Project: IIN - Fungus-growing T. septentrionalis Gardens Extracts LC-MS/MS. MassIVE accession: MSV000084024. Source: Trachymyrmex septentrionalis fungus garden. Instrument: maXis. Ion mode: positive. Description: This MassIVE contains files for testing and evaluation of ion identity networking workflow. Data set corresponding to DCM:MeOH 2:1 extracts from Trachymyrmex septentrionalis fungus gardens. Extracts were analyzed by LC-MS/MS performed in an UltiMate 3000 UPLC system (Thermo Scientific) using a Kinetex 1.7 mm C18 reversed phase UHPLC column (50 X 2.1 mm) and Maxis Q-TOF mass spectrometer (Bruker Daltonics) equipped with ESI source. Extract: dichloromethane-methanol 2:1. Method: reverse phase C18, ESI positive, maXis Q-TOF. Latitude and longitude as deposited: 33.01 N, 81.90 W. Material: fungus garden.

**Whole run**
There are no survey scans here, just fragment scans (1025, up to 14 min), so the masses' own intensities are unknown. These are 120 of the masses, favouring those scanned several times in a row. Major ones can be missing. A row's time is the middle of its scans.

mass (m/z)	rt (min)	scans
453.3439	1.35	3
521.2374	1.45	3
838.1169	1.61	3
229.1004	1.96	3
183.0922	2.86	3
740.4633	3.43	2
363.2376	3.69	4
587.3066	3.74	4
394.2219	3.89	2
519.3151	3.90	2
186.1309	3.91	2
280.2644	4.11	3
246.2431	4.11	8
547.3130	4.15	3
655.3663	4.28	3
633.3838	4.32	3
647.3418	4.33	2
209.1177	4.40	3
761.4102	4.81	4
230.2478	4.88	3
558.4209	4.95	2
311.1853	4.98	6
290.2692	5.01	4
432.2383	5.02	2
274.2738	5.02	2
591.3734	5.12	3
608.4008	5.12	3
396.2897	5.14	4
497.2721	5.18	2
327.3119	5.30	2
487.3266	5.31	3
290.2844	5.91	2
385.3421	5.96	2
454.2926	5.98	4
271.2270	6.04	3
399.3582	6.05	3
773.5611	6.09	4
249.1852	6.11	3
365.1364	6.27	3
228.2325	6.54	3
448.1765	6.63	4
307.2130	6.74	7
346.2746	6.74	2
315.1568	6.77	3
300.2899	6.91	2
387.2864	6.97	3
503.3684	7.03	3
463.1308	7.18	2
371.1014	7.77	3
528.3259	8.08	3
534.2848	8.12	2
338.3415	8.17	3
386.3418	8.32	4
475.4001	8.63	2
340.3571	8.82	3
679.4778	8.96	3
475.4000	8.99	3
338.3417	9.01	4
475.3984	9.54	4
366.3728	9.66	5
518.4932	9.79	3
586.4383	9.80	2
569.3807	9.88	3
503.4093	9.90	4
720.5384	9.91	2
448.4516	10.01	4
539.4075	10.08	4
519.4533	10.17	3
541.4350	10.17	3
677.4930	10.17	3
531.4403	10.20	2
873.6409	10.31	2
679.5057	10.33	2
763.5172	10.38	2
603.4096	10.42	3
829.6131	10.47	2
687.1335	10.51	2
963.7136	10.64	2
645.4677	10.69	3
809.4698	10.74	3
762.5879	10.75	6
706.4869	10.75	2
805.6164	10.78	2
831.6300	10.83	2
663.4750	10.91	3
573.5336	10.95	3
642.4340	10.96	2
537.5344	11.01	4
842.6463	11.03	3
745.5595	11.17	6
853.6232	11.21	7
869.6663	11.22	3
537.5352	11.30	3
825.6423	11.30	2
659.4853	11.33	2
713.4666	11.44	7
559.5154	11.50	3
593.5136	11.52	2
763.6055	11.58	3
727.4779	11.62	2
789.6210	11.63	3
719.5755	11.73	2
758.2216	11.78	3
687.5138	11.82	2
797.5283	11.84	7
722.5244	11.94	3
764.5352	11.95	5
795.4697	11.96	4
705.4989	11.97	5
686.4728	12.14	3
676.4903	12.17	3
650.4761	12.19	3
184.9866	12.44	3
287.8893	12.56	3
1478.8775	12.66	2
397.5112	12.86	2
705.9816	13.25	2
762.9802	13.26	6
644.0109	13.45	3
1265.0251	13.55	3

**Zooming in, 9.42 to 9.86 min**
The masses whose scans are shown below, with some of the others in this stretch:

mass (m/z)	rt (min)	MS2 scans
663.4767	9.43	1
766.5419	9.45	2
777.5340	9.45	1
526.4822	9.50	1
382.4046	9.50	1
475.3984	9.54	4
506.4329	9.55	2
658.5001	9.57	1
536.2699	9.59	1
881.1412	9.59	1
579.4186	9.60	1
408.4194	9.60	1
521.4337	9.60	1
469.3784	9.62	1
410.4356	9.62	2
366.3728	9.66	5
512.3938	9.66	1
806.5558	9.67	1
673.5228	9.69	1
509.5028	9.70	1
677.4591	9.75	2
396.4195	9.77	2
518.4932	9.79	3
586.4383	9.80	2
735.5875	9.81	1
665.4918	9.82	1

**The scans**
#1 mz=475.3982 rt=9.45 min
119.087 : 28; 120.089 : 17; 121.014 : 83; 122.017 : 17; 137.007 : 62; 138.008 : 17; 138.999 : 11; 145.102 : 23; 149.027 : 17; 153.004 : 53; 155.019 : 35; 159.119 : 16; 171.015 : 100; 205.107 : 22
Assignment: Low-mass fragments fit 145.102 C11H13+, 119.087 C9H11+. No confident formula. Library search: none.

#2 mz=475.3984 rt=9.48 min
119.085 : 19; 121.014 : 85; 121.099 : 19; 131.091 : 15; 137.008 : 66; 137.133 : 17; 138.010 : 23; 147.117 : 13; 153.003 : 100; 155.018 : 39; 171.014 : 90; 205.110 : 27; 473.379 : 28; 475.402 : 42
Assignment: Low-mass fragments fit 147.117 C11H15+, 137.133 C10H17+. No confident formula. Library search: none.

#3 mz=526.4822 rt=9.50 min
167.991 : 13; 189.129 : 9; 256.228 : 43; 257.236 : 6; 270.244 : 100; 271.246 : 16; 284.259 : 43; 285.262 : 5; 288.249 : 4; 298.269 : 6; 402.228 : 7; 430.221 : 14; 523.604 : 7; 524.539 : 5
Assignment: The ion is C32H64NO4+. Estimated probability 0.99. Class: Carboxylic acids and derivatives.

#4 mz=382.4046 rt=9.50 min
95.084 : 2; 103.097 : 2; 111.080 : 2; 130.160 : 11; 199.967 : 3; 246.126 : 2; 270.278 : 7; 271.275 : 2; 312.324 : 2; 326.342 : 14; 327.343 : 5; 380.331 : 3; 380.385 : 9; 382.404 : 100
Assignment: Precursor loses C4H8 to 326.342. Ion formula probably C25H52NO+.

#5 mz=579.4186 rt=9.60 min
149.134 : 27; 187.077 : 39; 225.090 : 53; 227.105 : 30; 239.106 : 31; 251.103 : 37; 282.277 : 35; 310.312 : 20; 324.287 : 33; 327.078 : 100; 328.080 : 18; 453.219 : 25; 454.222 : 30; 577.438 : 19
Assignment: Low-mass fragments fit 149.134 C11H17+. No confident formula. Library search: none.

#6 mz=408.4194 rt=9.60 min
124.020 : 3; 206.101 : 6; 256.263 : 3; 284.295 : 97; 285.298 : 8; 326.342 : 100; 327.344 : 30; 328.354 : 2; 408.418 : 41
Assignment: C27H54NO+; most likely C27H53NO as [M+H]+. No structure assigned. Estimated probability 0.95. Class: Fatty Acyls.

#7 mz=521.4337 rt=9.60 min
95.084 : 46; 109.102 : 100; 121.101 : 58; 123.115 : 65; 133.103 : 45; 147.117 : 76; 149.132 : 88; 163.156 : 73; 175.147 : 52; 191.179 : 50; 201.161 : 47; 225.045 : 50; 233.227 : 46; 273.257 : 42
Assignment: Low-mass fragments fit 163.156 C6H19N4O+, 147.117 C11H15+, 121.101 C9H13+, 109.102 C8H13+. No confident formula. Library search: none.

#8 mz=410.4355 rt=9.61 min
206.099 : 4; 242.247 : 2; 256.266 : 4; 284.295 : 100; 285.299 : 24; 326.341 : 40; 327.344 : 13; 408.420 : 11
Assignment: C27H56NO+; most likely C27H55NO as [M+H]+. No structure assigned. Estimated probability 0.97. Class: Fatty Acyls.
Possible structures for C27H55NO [M+H]+ (probability): 14% N-nonyloctadecanamide, CCCCCCCCCCCCCCCCCC(=O)NCCCCCCCCC; 4% N-(7-methyloctyl)octadecanamide, CCCCCCCCCCCCCCCCCC(=O)NCCCCCCC(C)C; 82% other

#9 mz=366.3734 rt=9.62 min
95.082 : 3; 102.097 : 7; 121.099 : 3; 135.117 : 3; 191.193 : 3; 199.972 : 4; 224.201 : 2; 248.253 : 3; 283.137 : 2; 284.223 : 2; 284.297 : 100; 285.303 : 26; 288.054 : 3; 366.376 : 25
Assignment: [M+H]+ of C24H47NO; probably N-cyclohexyloctadecanamide, CCCCCCCCCCCCCCCCCC(=O)NC1CCCCC1 or a near isomer. A better scan would help confirm this. Estimated probability 0.73.

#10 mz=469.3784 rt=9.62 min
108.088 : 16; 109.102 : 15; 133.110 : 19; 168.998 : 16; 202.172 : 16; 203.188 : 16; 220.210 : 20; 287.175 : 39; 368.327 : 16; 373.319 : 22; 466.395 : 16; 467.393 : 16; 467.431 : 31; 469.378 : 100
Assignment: Low-mass fragments fit 109.102 C8H13+. No confident formula. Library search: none.

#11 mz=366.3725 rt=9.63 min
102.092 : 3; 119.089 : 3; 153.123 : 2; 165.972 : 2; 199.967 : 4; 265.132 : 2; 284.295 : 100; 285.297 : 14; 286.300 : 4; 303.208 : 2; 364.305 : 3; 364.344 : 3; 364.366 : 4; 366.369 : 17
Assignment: Ion formula probably C24H48NO+. A better scan would help confirm this. Estimated probability 0.77.

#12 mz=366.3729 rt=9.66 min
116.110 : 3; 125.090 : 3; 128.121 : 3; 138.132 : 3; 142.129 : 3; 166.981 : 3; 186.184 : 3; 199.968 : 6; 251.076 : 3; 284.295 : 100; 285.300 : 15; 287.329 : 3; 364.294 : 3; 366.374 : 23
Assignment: Ion formula probably C24H48NO+. A better scan would help confirm this. Estimated probability 0.79.

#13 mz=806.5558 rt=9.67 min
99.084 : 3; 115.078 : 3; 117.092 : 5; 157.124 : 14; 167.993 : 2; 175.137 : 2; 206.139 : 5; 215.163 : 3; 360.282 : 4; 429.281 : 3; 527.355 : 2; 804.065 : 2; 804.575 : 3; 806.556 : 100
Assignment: Low-mass fragments fit 117.092 C6H13O2+. No confident formula. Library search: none.

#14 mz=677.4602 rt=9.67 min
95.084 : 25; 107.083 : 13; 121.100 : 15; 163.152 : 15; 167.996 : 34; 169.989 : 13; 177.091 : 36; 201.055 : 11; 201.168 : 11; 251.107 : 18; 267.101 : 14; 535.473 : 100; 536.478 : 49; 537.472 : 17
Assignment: No confident formula. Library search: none.

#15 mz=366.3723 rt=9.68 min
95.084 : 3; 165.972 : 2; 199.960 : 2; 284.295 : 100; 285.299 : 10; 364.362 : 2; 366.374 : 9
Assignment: Ion formula probably C24H48NO+. A better scan would help confirm this. Estimated probability 0.79.

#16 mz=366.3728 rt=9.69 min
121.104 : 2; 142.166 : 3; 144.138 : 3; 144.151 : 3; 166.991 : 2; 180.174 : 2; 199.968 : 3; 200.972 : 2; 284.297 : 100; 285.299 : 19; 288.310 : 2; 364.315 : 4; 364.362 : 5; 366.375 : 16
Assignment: Ion formula probably C24H48NO+. A better scan would help confirm this. Estimated probability 0.79.

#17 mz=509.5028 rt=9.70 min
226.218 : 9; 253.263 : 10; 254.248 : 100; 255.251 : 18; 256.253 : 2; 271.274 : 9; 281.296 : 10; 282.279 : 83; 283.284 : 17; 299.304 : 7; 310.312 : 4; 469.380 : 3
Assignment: Tentatively N-[2-(tetradecanoylamino)ethyl]hexadecanamide, CCCCCCCCCCCCCCCC(=O)NCCNC(=O)CCCCCCCCCCCCC or a related isomer (C32H64N2O2, [M+H]+). Estimated probability 0.50. Class: Fatty Acyls.

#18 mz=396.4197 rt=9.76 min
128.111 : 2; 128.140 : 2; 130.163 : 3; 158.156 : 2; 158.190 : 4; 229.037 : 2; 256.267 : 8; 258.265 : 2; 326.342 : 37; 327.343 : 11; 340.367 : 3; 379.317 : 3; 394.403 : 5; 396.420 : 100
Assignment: Ion formula probably C26H54NO+. A better scan would help confirm this. Estimated probability 0.79.

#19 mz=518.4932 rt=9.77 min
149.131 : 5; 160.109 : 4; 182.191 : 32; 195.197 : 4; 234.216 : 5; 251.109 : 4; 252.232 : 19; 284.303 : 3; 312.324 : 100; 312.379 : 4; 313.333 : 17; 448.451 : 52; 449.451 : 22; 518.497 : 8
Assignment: Ion formula probably C34H64NO2+. A better scan would help confirm this. Estimated probability 0.75.

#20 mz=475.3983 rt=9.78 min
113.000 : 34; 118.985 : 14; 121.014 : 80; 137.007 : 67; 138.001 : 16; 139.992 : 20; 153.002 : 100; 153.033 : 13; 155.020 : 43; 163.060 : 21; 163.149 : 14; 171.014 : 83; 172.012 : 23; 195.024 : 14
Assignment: Low-mass fragments fit 163.149 C12H19+. No confident formula. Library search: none.

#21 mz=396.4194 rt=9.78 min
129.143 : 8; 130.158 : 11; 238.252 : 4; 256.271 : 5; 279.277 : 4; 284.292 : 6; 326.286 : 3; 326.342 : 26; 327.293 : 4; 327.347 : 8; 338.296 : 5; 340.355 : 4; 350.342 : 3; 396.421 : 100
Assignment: Precursor loses C4H8 to 340.355. C26H54NO+; most likely C26H53NO as [M+H]+. No structure assigned. Estimated probability 0.77. Class: Fatty Acyls.
Possible structures for C26H53NO [M+H]+ (probability): 17% N-octyloctadecanamide, CCCCCCCCCCCCCCCCCC(=O)NCCCCCCCC; 9% amylamine-C21:0, CCCCCCCCCCCCCCCCCCCCC(=O)NCCCCC; 74% other

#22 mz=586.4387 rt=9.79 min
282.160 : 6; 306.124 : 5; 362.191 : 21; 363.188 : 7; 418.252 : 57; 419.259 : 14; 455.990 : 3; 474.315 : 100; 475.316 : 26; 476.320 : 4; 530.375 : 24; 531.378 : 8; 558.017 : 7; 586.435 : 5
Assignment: Precursor loses C4H8 to 530.375. C36H61NO3P+; most likely C36H60NO3P as [M+H]+. No structure assigned. Estimated probability 0.81. Class: Benzene and substituted derivatives.
Possible structures for C36H60NO3P [M+H]+ (probability): 11% CCCCN(CCCC)P(=O)(Oc1ccc(C(C)(C)C)cc1C(C)(C)C)Oc1ccc(C(C)(C)C)cc1C(C)(C)C (in silico); 3% CC(C)(C)c1cc(C(C)(C)C)c(OP(N)(=O)Oc2c(C(C)(C)C)cc(C(C)(C)C)cc2C(C)(C)C)c(C(C)(C)C)c1 (in silico); 86% other

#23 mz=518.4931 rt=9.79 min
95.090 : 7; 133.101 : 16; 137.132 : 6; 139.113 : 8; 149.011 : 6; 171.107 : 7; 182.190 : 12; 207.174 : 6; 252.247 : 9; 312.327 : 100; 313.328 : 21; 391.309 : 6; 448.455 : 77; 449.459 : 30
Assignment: C34H64NO2+; most likely C34H65NO3 as [M+H-H2O]+. No structure assigned. A better scan would help confirm this. Estimated probability 0.70.

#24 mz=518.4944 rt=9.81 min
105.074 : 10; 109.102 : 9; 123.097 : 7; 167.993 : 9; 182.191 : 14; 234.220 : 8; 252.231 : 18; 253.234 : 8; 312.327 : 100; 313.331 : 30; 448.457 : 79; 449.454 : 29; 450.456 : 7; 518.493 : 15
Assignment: Ion formula probably C34H64NO2+. A better scan would help confirm this.

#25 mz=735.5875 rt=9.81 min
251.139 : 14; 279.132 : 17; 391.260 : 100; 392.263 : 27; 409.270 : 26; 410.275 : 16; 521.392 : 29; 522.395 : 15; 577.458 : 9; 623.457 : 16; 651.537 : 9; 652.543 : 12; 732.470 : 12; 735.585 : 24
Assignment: Ion formula probably C43H79N2O7+. Estimated probability 0.59.

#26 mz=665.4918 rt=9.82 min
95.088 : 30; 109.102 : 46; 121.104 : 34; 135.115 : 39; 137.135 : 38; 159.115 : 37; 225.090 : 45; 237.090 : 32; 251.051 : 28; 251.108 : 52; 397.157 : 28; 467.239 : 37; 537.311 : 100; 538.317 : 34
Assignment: Low-mass fragments fit 109.102 C8H13+. No confident formula. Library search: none.

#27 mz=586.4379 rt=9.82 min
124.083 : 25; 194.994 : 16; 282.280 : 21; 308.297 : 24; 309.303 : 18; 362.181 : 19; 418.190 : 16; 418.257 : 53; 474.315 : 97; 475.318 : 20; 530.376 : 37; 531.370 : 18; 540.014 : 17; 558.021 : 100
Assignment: Precursor loses C4H8 to 530.376. Ion formula probably C36H61NO3P+. A better scan would help confirm this. Much of the strong signal is not assigned to this ion.

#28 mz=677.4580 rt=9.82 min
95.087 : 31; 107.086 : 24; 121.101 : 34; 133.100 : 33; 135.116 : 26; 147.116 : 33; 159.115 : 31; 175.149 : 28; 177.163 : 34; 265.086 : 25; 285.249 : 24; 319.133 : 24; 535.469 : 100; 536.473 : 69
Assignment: Low-mass fragments fit 147.116 C11H15+, 121.101 C9H13+, 107.086 C8H11+, 95.087 C7H11+. No confident formula. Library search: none.

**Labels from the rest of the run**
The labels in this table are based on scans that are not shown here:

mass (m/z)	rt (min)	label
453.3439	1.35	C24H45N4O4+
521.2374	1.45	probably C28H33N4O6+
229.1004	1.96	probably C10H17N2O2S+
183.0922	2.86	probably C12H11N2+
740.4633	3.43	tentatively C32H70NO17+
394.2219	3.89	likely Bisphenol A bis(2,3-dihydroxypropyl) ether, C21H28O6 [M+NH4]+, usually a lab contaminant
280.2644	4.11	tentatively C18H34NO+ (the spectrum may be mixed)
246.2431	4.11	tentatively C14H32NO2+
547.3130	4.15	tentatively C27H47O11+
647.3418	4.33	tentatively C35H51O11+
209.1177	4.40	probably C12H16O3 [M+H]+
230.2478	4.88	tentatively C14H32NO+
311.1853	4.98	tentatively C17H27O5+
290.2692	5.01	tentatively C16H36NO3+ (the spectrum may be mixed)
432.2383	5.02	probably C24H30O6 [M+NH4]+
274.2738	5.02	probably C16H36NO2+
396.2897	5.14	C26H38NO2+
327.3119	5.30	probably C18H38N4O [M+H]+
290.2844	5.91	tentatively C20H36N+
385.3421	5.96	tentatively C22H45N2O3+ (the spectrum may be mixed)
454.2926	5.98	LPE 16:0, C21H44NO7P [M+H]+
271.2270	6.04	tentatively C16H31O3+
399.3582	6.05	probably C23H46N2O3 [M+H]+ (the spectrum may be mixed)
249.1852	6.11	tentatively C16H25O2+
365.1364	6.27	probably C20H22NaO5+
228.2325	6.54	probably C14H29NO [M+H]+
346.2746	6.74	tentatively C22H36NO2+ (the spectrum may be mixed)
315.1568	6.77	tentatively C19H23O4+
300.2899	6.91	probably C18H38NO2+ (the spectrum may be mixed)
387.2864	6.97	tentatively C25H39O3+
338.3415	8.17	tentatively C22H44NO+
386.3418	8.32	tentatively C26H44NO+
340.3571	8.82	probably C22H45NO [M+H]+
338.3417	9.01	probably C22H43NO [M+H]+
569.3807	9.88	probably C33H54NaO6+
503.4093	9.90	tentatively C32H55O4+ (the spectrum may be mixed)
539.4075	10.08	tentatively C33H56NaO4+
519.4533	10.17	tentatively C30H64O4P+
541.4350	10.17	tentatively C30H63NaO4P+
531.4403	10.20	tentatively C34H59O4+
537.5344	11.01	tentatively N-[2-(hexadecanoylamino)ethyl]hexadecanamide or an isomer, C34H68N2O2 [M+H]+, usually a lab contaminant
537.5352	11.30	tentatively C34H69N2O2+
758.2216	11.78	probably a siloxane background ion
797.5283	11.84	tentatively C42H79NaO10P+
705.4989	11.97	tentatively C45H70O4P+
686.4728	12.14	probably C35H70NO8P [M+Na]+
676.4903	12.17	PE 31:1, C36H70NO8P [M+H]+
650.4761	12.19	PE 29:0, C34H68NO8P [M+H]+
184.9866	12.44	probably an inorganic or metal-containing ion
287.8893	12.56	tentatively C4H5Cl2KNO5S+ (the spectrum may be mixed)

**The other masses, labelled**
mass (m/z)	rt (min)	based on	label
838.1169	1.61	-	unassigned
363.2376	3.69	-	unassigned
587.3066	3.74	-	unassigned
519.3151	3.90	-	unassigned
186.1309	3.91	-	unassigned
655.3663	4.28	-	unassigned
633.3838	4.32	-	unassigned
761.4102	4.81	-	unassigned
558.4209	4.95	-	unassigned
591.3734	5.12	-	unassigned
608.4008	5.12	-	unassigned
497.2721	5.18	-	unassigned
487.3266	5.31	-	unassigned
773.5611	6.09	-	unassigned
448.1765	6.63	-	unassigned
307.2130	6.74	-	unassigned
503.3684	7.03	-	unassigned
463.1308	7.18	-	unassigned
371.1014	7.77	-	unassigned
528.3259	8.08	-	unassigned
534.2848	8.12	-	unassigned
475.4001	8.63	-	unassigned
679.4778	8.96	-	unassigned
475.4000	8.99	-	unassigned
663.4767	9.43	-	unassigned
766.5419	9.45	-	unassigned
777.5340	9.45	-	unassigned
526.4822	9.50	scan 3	C32H64NO4+
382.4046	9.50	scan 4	tentatively C25H52NO+
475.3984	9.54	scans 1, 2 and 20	unassigned
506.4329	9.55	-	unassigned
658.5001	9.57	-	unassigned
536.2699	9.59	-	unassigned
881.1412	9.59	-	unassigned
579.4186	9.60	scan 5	unassigned
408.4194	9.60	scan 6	probably C27H53NO [M+H]+
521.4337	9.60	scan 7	unassigned
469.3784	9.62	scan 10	unassigned
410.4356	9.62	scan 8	probably C27H55NO [M+H]+
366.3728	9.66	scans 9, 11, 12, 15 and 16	likely N-cyclohexyloctadecanamide or an isomer, C24H47NO [M+H]+, usually a lab contaminant
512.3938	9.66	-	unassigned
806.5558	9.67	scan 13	unassigned
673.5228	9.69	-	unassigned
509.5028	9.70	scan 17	tentatively N-[2-(tetradecanoylamino)ethyl]hexadecanamide or an isomer, C32H64N2O2 [M+H]+, usually a lab contaminant
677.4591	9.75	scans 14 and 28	unassigned
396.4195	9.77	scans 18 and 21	probably C26H53NO [M+H]+
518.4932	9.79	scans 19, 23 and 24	probably C34H65NO3 [M+H-H2O]+
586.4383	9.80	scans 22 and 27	probably C36H60NO3P [M+H]+
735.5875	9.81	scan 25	tentatively C43H79N2O7+
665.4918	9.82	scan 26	unassigned
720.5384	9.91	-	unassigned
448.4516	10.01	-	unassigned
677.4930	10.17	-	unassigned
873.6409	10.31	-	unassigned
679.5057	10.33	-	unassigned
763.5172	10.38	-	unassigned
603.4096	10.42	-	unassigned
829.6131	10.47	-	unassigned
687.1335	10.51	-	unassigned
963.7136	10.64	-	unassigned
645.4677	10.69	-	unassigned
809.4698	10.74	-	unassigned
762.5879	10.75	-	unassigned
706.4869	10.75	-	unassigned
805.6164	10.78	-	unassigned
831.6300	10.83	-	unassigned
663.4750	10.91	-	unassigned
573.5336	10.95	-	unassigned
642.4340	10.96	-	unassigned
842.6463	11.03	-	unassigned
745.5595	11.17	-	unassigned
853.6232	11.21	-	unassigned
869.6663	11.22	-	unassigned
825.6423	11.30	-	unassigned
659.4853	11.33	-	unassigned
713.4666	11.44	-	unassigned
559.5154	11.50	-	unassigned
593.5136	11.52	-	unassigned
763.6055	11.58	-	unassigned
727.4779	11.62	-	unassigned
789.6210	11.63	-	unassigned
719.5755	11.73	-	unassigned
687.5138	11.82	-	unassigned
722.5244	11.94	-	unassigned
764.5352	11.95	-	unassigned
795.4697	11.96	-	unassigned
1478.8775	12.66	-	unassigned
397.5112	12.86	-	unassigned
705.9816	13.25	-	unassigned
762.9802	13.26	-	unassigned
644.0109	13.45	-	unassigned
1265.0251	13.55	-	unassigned